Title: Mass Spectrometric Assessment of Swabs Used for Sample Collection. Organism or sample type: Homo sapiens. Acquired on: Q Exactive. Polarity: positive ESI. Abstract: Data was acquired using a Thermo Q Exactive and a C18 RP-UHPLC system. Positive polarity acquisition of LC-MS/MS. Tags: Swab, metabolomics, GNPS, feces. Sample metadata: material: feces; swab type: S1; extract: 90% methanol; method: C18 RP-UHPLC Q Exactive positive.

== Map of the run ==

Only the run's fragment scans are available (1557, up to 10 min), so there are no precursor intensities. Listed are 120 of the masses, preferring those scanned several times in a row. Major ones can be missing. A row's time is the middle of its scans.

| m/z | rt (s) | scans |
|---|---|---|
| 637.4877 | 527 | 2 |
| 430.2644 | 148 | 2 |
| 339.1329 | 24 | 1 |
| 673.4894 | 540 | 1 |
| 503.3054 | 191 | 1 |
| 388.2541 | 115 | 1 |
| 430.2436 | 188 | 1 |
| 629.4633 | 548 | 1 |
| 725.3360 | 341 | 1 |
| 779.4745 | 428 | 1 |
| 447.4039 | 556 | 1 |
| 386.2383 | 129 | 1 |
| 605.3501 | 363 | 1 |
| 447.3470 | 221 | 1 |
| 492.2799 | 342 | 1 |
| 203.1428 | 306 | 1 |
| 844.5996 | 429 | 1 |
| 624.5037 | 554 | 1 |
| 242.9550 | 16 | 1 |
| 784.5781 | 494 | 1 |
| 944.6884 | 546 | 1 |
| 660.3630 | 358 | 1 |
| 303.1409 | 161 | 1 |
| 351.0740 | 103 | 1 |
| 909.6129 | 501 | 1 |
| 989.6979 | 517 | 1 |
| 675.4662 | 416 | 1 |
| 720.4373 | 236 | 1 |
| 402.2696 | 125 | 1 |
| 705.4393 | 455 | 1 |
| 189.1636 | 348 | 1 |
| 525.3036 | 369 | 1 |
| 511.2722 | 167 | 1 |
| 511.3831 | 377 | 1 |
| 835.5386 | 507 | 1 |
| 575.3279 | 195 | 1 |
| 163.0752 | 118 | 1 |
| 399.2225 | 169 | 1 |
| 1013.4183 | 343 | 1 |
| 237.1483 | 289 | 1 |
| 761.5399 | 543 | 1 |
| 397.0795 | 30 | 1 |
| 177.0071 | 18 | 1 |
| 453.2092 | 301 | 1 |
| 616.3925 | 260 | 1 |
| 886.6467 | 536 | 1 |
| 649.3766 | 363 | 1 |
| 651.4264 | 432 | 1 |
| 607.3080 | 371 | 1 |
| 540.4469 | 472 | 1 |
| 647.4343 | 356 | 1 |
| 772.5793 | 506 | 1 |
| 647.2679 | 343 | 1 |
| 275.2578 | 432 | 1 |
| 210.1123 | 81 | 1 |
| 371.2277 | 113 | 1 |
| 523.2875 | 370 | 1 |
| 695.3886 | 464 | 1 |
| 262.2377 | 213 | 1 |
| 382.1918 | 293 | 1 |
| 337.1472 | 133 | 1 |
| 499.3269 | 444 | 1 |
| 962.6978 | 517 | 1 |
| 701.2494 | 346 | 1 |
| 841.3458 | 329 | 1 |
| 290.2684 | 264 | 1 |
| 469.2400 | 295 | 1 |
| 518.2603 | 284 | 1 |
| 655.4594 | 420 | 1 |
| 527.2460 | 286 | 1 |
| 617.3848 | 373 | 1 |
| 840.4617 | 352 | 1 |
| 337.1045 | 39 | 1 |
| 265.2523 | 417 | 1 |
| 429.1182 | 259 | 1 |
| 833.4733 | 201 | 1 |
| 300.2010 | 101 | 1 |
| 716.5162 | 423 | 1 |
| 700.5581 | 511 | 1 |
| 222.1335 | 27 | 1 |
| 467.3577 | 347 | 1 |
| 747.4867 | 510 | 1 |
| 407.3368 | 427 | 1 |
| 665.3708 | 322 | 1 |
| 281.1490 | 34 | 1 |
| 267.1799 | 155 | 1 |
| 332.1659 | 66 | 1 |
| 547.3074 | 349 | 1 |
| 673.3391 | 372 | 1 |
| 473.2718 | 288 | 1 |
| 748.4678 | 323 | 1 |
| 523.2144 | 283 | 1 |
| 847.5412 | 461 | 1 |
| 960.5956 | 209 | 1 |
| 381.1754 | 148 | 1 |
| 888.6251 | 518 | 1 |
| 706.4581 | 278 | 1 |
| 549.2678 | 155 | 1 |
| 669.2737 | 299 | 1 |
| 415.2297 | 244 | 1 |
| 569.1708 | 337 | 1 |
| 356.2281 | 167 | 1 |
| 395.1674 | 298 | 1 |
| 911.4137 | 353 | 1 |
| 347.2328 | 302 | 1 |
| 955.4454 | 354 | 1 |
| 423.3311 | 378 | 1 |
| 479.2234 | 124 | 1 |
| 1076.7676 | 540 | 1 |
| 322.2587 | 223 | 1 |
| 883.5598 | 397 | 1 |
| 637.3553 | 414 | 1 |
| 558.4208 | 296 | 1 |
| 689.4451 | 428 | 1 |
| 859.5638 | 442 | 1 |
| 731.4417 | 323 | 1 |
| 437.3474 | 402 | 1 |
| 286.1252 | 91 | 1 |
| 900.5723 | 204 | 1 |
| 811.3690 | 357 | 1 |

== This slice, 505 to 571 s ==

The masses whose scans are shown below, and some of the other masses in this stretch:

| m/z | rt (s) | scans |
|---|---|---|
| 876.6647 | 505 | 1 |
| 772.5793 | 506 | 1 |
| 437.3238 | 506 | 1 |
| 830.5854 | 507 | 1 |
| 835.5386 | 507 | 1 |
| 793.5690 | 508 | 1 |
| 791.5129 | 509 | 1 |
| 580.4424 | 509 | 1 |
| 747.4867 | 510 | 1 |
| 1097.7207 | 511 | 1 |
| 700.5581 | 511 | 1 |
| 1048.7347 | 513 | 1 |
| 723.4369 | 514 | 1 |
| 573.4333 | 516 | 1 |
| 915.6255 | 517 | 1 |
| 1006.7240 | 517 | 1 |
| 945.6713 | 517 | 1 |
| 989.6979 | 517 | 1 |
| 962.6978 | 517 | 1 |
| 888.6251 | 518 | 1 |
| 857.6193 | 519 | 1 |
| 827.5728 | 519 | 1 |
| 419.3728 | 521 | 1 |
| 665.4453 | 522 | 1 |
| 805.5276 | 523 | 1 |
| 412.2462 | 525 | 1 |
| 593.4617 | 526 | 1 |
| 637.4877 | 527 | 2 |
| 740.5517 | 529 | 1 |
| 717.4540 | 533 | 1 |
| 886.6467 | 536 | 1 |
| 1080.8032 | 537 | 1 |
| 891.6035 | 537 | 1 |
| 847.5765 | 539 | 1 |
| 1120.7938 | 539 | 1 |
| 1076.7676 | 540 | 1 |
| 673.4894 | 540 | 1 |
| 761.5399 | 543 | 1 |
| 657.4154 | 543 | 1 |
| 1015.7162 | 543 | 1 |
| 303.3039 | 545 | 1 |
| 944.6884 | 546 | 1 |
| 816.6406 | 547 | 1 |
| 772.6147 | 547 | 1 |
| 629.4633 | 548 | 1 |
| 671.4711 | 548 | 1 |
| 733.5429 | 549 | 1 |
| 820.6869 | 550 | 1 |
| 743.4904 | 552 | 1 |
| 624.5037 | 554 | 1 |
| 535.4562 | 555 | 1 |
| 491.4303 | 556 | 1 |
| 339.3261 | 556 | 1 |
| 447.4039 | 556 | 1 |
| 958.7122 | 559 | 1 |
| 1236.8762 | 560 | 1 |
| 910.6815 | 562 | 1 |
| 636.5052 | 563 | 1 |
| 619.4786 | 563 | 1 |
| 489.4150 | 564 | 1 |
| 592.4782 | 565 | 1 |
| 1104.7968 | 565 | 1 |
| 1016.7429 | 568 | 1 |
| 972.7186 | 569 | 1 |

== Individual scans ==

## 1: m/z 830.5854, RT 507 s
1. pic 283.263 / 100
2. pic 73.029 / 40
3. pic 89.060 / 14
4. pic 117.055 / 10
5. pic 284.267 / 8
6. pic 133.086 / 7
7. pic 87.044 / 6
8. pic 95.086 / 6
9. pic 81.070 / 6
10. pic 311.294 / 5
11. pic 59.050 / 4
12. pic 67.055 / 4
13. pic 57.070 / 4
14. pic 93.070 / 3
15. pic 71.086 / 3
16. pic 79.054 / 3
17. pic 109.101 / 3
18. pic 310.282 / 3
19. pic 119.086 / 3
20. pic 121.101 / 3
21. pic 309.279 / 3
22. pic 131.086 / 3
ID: Small ions: 117.055 C5H9O3+, 95.086 C7H11+, 89.060 C4H9O2+, 87.044 C4H7O2+, 81.070 C6H9+, 73.029 C3H5O2+. No formula scored well. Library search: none.

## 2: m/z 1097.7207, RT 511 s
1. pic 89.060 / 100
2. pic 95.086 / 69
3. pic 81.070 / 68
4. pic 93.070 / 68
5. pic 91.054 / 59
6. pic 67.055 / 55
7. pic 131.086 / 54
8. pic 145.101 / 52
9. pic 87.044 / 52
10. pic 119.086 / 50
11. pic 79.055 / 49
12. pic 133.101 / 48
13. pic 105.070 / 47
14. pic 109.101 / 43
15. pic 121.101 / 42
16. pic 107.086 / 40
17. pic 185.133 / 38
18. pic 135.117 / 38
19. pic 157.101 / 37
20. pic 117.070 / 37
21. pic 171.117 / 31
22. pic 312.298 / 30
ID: Small ions: 171.117 C13H15+, 157.101 C12H13+, 145.101 C11H13+, 135.117 C10H15+, 131.086 C10H11+, 121.101 C9H13+, 119.086 C9H11+, 117.070 C9H9+, 109.101 C8H13+, 107.086 C8H11+, 105.070 C8H9+, 95.086 C7H11+, 93.070 C7H9+, 91.054 C7H7+, 89.060 C4H9O2+, 87.044 C4H7O2+, 81.070 C6H9+, 79.055 C6H7+, 67.055 C5H7+. Often a marker: 91.054 (benzyl or tropylium), 89.060 (polyethylene glycol unit); isomers are possible. No formula scored well. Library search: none.

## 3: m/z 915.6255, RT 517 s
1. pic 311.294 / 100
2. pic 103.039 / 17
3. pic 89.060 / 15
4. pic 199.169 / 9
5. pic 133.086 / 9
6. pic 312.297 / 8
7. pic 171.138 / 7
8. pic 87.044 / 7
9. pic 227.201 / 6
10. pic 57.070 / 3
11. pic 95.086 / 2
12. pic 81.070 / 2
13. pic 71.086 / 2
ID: Best ion formula, uncertain: C46H91O17+. This ion alone may not settle the call.
Peak assignments:
- 87.044 C4H7O2+
- 89.060 C4H9O2+
- 103.039 C4H7O3+
- 171.138 C10H19O2+
- 199.169 C12H23O2+
- 227.201 C14H27O2+
- 311.294 C20H39O2+

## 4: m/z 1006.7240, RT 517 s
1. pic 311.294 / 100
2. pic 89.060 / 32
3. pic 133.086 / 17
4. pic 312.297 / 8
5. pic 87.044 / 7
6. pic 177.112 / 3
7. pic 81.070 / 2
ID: C50H104NO18+; most likely C50H100O18 as [M+NH4]+. No structure assigned.
Peak assignments:
- 87.044 C4H7O2+
- 89.060 C4H9O2+
- 311.294 C20H39O2+
Candidates for C50H100O18 [M+NH4]+, with the chance of each:
- CCCCCCCCCCCCCCCCCC(=O)OCCOCCOCCOCCOCCOCCOCCOCCOCCOCCOCCOCCOCCOCCOCCOCCO (in silico), p=21%
- something else, p=79%

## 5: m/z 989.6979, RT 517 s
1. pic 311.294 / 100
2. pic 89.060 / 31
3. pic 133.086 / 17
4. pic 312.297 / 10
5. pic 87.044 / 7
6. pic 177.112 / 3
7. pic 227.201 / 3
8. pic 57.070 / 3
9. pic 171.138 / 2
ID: Appears at about the same time as scan 4, and the two masses fit one molecule, C50H100O18, as [M+NH4]+ there and [M+H]+ here. That would make the ion C50H101O18+.
Peak assignments:
- 87.044 C4H7O2+
- 89.060 C4H9O2+
- 311.294 C20H39O2+

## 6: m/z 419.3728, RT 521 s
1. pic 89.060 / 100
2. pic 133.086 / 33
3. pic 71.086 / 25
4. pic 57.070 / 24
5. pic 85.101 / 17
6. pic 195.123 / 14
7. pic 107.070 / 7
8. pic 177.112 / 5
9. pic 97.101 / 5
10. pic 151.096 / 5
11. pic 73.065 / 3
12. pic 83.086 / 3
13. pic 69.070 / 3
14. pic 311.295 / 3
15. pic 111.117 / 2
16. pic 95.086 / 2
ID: C24H51O5+; most likely C24H50O5 as [M+H]+. No structure assigned.
Peak assignments:
- 57.070 C4H9+
- 71.086 C5H11+
- 85.101 C6H13+
- 97.101 C7H13+
- 107.070 C4H11O3+
- 151.096 C6H15O4+
- 195.123 C8H19O5+
Candidates for C24H50O5 [M+H]+, with the chance of each:
- 2-[2-[2-(2-hexadecoxyethoxy)ethoxy]ethoxy]ethanol, CCCCCCCCCCCCCCCCOCCOCCOCCOCCO, p=49%
- something else, p=51%

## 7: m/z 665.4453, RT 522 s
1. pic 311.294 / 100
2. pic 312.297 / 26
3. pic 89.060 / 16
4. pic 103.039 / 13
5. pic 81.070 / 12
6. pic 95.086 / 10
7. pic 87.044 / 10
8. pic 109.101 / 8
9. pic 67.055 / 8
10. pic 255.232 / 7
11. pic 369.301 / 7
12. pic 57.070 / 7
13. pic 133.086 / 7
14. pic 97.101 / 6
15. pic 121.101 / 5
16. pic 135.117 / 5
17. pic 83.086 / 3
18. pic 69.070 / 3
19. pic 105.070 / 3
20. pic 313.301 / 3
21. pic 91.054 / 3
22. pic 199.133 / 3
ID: Best ion formula, uncertain: C32H66NaO12+. This ion alone may not settle the call.
Peak assignments:
- 57.070 C4H9+
- 67.055 C5H7+
- 81.070 C6H9+
- 87.044 C4H7O2+
- 89.060 C4H9O2+
- 95.086 C7H11+
- 97.101 C7H13+
- 103.039 C4H7O3+
- 109.101 C8H13+
- 121.101 C9H13+
- 135.117 C10H15+
- 255.232 C16H31O2+
- 311.294 C20H39O2+

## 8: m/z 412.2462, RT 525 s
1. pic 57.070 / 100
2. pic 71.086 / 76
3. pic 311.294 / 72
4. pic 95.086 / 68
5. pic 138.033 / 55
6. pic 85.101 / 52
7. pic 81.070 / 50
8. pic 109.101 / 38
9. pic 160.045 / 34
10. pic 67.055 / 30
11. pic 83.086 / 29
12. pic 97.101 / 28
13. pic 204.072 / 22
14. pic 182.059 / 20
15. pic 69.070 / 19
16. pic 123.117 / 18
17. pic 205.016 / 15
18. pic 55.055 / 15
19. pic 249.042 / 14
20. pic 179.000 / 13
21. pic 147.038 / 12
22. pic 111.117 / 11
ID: Small ions: 123.117 C9H15+, 111.117 C8H15+, 109.101 C8H13+, 97.101 C7H13+, 95.086 C7H11+, 85.101 C6H13+, 83.086 C6H11+, 81.070 C6H9+, 71.086 C5H11+, 69.070 C5H9+, 67.055 C5H7+, 57.070 C4H9+, 55.055 C4H7+. No formula scored well. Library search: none.

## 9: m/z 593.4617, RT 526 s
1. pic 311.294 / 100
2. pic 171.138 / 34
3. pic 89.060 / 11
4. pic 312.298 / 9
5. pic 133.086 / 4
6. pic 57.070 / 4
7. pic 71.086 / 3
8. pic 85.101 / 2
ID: Ion formula C32H65O9+; adduct and structure open.
Peak assignments:
- 57.070 C4H9+
- 171.138 C10H19O2+
- 311.294 C20H39O2+

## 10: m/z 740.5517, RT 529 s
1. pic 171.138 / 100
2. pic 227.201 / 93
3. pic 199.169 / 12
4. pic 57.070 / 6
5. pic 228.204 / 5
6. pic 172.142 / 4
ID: Likely CCCCCCCCCCCC(=O)OCCOCCOCCOCCOCCOCCOCCOCCOCCOC(=O)CCCCCCC or a close isomer (C38H74O12, [M+NH4]+).
Peak assignments:
- 57.070 C4H9+
- 171.138 C10H19O2+
- 199.169 C12H23O2+
- 227.201 C14H27O2+

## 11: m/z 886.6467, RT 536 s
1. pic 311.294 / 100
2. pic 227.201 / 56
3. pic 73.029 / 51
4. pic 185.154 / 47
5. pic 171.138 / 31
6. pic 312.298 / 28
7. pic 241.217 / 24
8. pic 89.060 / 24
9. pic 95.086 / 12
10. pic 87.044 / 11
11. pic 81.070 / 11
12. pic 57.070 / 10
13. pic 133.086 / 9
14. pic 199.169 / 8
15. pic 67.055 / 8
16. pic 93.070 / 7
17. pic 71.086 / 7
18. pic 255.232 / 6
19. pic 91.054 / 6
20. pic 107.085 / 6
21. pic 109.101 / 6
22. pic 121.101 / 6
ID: Small ions: 171.138 C10H19O2+, 121.101 C9H13+, 109.101 C8H13+, 107.085 C8H11+, 95.086 C7H11+, 93.070 C7H9+, 91.054 C7H7+, 89.060 C4H9O2+, 87.044 C4H7O2+, 81.070 C6H9+, 73.029 C3H5O2+, 71.086 C5H11+, 67.055 C5H7+, 57.070 C4H9+. Often a marker: 89.060 (polyethylene glycol unit); isomers are possible. No formula scored well. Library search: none.

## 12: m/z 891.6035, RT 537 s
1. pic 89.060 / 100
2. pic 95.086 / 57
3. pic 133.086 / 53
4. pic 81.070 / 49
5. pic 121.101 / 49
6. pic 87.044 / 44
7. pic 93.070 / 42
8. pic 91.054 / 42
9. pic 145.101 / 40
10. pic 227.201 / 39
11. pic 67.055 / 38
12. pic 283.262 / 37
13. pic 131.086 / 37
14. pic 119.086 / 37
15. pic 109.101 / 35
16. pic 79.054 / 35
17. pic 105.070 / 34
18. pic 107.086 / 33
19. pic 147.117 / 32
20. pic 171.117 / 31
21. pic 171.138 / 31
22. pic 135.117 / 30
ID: Small ions: 171.138 C10H19O2+, 171.117 C13H15+, 147.117 C11H15+, 145.101 C11H13+, 135.117 C10H15+, 131.086 C10H11+, 121.101 C9H13+, 119.086 C9H11+, 109.101 C8H13+, 107.086 C8H11+, 105.070 C8H9+, 95.086 C7H11+, 93.070 C7H9+, 91.054 C7H7+, 89.060 C4H9O2+, 87.044 C4H7O2+, 81.070 C6H9+, 79.054 C6H7+, 67.055 C5H7+. Often a marker: 91.054 (benzyl or tropylium), 89.060 (polyethylene glycol unit); isomers are possible. No formula scored well. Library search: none.

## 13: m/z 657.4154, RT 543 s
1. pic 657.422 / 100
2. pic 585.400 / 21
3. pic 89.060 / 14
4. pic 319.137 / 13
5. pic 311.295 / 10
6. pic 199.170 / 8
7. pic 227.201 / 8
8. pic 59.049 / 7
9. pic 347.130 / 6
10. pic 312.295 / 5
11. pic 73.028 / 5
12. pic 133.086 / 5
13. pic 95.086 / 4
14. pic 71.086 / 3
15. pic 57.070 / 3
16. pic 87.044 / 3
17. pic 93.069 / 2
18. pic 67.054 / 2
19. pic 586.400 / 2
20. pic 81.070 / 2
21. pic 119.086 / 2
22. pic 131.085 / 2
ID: Small ions: 131.085 C10H11+, 119.086 C9H11+, 95.086 C7H11+, 93.069 C7H9+, 89.060 C4H9O2+, 87.044 C4H7O2+, 81.070 C6H9+, 73.028 C3H5O2+, 71.086 C5H11+, 67.054 C5H7+, 59.049 C3H7O+, 57.070 C4H9+. Often a marker: 89.060 (polyethylene glycol unit); isomers are possible. No formula scored well. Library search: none.

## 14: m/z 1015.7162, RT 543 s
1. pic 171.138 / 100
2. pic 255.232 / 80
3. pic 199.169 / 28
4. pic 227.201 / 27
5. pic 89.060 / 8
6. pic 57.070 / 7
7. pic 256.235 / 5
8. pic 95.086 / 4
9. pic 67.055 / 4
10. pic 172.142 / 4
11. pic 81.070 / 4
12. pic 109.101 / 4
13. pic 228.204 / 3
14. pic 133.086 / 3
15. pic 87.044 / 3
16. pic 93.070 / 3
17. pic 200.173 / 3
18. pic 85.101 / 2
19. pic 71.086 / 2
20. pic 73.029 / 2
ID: Small ions: 171.138 C10H19O2+, 89.060 C4H9O2+, 57.070 C4H9+. No formula scored well. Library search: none.

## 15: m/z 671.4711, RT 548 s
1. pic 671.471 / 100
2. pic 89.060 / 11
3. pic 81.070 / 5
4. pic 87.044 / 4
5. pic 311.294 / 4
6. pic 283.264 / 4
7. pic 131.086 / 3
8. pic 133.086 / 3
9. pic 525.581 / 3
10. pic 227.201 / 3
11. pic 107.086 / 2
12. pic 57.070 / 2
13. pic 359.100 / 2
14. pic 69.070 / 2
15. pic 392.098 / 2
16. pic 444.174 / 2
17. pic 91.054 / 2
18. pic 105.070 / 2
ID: Small ions: 131.086 C10H11+, 107.086 C8H11+, 105.070 C8H9+, 91.054 C7H7+, 89.060 C4H9O2+, 87.044 C4H7O2+, 81.070 C6H9+, 69.070 C5H9+, 57.070 C4H9+. Often a marker: 91.054 (benzyl or tropylium), 89.060 (polyethylene glycol unit); isomers are possible. Candidate ion formulas, none certain: C37H67O10+ 0.44. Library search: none.

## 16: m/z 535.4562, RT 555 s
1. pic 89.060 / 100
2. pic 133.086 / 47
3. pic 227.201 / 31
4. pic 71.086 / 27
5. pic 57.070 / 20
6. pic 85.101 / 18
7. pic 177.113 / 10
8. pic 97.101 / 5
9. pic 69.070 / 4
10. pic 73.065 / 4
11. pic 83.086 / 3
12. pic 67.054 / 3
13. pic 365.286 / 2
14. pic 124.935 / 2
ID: Ion formula C30H63O7+; adduct and structure open. Likely class: Organooxygen compounds.
Peak assignments:
- 57.070 C4H9+
- 71.086 C5H11+
- 85.101 C6H13+
- 97.101 C7H13+
- 227.201 C14H27O2+

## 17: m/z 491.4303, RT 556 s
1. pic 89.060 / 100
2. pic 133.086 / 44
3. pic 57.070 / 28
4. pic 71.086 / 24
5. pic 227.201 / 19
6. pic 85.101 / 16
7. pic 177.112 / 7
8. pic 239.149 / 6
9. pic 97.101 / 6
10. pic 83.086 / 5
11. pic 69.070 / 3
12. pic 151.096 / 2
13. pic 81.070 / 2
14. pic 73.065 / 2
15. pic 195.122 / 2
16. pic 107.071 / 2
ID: Ion formula C28H59O6+; adduct and structure open.
Peak assignments:
- 57.070 C4H9+
- 71.086 C5H11+
- 83.086 C6H11+
- 85.101 C6H13+
- 97.101 C7H13+
- 227.201 C14H27O2+
- 239.149 C10H23O6+

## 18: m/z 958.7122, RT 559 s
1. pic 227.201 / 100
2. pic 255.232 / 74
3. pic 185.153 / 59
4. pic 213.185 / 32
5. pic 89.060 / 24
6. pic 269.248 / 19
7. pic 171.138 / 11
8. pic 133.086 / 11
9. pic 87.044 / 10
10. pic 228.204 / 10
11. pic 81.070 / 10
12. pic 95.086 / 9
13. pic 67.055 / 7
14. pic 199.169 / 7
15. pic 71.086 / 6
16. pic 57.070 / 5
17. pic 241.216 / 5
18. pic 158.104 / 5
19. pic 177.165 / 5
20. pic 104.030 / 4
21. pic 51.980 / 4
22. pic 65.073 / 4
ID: Small ions: 171.138 C10H19O2+, 95.086 C7H11+, 89.060 C4H9O2+, 87.044 C4H7O2+, 81.070 C6H9+, 71.086 C5H11+, 67.055 C5H7+, 57.070 C4H9+. Often a marker: 89.060 (polyethylene glycol unit); isomers are possible. No formula scored well. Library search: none.

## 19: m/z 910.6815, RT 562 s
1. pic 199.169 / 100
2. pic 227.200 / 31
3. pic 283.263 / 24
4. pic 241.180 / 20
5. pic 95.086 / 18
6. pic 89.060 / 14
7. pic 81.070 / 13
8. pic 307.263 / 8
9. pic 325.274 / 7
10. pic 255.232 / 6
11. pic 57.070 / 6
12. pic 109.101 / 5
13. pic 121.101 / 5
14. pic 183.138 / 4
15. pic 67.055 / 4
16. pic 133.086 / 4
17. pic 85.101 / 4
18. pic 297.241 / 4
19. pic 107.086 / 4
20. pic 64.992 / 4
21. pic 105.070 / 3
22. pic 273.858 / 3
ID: Small ions: 95.086 C7H11+, 89.060 C4H9O2+, 81.070 C6H9+, 57.070 C4H9+. No formula scored well. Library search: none.

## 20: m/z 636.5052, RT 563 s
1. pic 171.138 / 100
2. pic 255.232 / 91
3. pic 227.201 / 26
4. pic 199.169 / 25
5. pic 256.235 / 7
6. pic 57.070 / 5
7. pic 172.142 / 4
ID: C34H70NO9+; most likely C34H66O9 as [M+NH4]+. No structure assigned.
Peak assignments:
- 57.070 C4H9+
- 171.138 C10H19O2+
- 199.169 C12H23O2+
- 227.201 C14H27O2+
- 255.232 C16H31O2+
Candidates for C34H66O9 [M+NH4]+, with the chance of each:
- CCCCCCCCCCCCCC(=O)OCCOCCOCCOCCOCCOCCOC(=O)CCCCCCC (in silico), p=20%
- CCCCCCCCCCCC(=O)OCCOCCOCCOCCOCCOCCOC(=O)CCCCCCCCC, p=3%
- something else, p=77%

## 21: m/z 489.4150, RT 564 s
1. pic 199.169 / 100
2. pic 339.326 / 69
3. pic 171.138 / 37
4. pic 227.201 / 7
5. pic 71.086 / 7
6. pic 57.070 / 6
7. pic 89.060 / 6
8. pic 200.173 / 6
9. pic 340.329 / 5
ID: Best ion formula, uncertain: C28H57O6+.
Peak assignments:
- 57.070 C4H9+
- 71.086 C5H11+
- 171.138 C10H19O2+
- 199.169 C12H23O2+
- 227.201 C14H27O2+
- 339.326 C22H43O2+
Candidates for C28H56O6 [M+H]+, with the chance of each:
- 2-[2-[2-(2-decoxyethoxy)ethoxy]ethoxy]ethyl decanoate, CCCCCCCCCCOCCOCCOCCOCCOC(=O)CCCCCCCCC, p=14%
- octyl 4-[2-[2-(2-decoxyethoxy)ethoxy]ethoxy]butanoate, CCCCCCCCCCOCCOCCOCCOCCCC(=O)OCCCCCCCC, p=8%
- CCCCCCCCCCOCCOCCOCCOCCCC(=O)OCC(CC)CCCC, p=7%
- octan-2-yl 4-[2-[2-(2-decoxyethoxy)ethoxy]ethoxy]butanoate, CCCCCCCCCCOCCOCCOCCOCCCC(=O)OC(C)CCCCCC, p=6%
- something else, p=65%

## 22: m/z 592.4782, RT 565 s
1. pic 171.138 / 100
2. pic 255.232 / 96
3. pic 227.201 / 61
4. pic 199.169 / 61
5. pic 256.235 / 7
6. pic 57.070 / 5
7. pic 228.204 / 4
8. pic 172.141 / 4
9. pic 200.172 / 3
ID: C32H66NO8+; most likely C32H62O8 as [M+NH4]+. No structure assigned.
Peak assignments:
- 57.070 C4H9+
- 171.138 C10H19O2+
- 199.169 C12H23O2+
- 227.201 C14H27O2+
- 255.232 C16H31O2+
Candidates for C32H62O8 [M+NH4]+, with the chance of each:
- CCCCCCCCCCCCCC(=O)OCCOCCOCCOCCOCCOC(=O)CCCCCCC (in silico), p=20%
- CCCCCCCCCCCC(=O)OCCOCCOCCOCCOCCOC(=O)CCCCCCCCC, p=4%
- something else, p=76%

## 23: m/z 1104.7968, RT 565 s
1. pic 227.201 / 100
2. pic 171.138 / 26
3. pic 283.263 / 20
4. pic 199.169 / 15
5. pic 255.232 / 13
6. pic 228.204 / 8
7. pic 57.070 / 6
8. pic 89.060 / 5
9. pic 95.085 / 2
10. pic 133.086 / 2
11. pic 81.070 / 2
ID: Small ions: 171.138 C10H19O2+, 89.060 C4H9O2+, 57.070 C4H9+. No formula scored well. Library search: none.

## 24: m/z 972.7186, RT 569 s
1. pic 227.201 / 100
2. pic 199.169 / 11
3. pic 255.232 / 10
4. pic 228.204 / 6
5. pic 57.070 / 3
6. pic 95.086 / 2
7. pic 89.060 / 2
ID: C50H102NO16+; most likely C50H98O16 as [M+NH4]+. No structure assigned.
Peak assignments:
- 199.169 C12H23O2+
- 227.201 C14H27O2+
- 255.232 C16H31O2+

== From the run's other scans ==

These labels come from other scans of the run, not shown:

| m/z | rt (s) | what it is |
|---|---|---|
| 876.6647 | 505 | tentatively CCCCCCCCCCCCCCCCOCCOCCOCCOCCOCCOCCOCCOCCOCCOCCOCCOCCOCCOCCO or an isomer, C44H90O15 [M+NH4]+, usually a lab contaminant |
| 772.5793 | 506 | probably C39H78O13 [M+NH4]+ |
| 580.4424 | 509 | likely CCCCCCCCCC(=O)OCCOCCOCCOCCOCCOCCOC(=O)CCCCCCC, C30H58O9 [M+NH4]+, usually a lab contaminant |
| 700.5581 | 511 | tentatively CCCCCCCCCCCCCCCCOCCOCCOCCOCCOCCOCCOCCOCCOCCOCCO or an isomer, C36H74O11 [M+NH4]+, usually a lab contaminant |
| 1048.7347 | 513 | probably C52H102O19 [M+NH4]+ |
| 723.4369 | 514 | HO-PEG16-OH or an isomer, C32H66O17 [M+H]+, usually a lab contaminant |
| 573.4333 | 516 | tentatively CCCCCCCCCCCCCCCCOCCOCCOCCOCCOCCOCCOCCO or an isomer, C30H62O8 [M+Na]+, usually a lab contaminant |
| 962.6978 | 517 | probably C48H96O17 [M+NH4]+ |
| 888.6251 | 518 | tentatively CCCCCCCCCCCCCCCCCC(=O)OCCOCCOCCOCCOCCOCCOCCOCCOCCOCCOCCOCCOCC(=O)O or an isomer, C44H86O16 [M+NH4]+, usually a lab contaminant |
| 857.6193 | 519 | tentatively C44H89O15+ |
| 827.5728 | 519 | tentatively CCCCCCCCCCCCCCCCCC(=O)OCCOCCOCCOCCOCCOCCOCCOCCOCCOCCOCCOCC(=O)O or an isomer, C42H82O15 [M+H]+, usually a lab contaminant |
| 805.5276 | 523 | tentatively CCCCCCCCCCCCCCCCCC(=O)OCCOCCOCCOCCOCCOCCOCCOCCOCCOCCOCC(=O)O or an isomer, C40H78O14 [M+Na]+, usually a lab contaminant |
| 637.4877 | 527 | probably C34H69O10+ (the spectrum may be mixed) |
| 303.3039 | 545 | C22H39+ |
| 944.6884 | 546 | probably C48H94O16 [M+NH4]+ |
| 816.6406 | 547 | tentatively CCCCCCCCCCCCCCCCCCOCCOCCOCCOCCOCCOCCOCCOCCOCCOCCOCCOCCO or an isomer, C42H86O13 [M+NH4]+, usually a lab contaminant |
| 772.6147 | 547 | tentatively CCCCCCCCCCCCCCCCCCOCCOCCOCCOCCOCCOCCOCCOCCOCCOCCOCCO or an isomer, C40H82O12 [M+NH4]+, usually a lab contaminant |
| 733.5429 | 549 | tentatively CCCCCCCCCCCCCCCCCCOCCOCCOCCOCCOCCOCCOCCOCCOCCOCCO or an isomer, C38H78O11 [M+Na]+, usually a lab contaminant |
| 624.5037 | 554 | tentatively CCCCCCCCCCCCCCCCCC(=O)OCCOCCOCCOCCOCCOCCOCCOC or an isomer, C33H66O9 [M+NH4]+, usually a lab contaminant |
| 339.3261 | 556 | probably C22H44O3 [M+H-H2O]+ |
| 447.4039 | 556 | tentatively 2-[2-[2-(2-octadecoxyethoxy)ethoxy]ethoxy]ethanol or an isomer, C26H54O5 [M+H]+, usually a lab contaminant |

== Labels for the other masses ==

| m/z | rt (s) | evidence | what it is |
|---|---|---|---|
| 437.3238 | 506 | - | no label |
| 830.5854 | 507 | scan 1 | no label |
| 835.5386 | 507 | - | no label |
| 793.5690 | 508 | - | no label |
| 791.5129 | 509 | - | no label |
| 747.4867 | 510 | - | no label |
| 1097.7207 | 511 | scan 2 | no label |
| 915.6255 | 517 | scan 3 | tentatively C46H91O17+ |
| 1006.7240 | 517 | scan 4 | probably C50H100O18 [M+NH4]+ |
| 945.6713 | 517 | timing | probably [M+H]+ of the molecule that gives 962.6978 (C48H96O17) |
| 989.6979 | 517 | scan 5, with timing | probably [M+H]+ of the molecule that gives 1006.7240 (C50H100O18) |
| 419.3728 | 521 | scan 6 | probably C24H50O5 [M+H]+ |
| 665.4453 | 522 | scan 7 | tentatively C32H66NaO12+ |
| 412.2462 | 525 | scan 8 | no label |
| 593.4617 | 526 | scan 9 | C32H65O9+ |
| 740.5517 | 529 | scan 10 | likely CCCCCCCCCCCC(=O)OCCOCCOCCOCCOCCOCCOCCOCCOCCOC(=O)CCCCCCC or an isomer, C38H74O12 [M+NH4]+, usually a lab contaminant |
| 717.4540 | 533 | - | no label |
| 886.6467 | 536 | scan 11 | no label |
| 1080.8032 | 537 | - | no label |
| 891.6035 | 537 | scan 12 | no label |
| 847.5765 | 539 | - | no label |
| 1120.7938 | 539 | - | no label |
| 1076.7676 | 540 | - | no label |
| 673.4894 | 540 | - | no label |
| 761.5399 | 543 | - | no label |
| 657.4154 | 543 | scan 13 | no label |
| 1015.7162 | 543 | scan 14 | no label |
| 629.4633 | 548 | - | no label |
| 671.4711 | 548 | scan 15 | no label |
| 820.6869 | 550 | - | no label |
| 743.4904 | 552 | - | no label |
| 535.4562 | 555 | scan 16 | C30H63O7+ |
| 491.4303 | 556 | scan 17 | C28H59O6+ |
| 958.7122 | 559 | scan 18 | no label |
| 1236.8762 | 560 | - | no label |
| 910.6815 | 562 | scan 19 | no label |
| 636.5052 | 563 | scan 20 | probably C34H66O9 [M+NH4]+ |
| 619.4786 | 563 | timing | probably [M+H]+ of the molecule that gives 636.5052 (C34H66O9) |
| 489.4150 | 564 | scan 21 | tentatively C28H57O6+ |
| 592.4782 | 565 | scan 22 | probably C32H62O8 [M+NH4]+ |
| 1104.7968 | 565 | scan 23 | no label |
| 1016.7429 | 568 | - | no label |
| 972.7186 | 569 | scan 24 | probably C50H98O16 [M+NH4]+ |

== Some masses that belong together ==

- At 517 s, 2 masses probably come from one molecule, C50H100O18: 1006.7240 [M+NH4]+ and 989.6979 [M+H]+.
- At 517 s, 2 masses probably come from one molecule, C48H96O17: 962.6978 [M+NH4]+ and 945.6713 [M+H]+.
- At 563 s, 2 masses probably come from one molecule, C34H66O9: 636.5052 [M+NH4]+ and 619.4786 [M+H]+.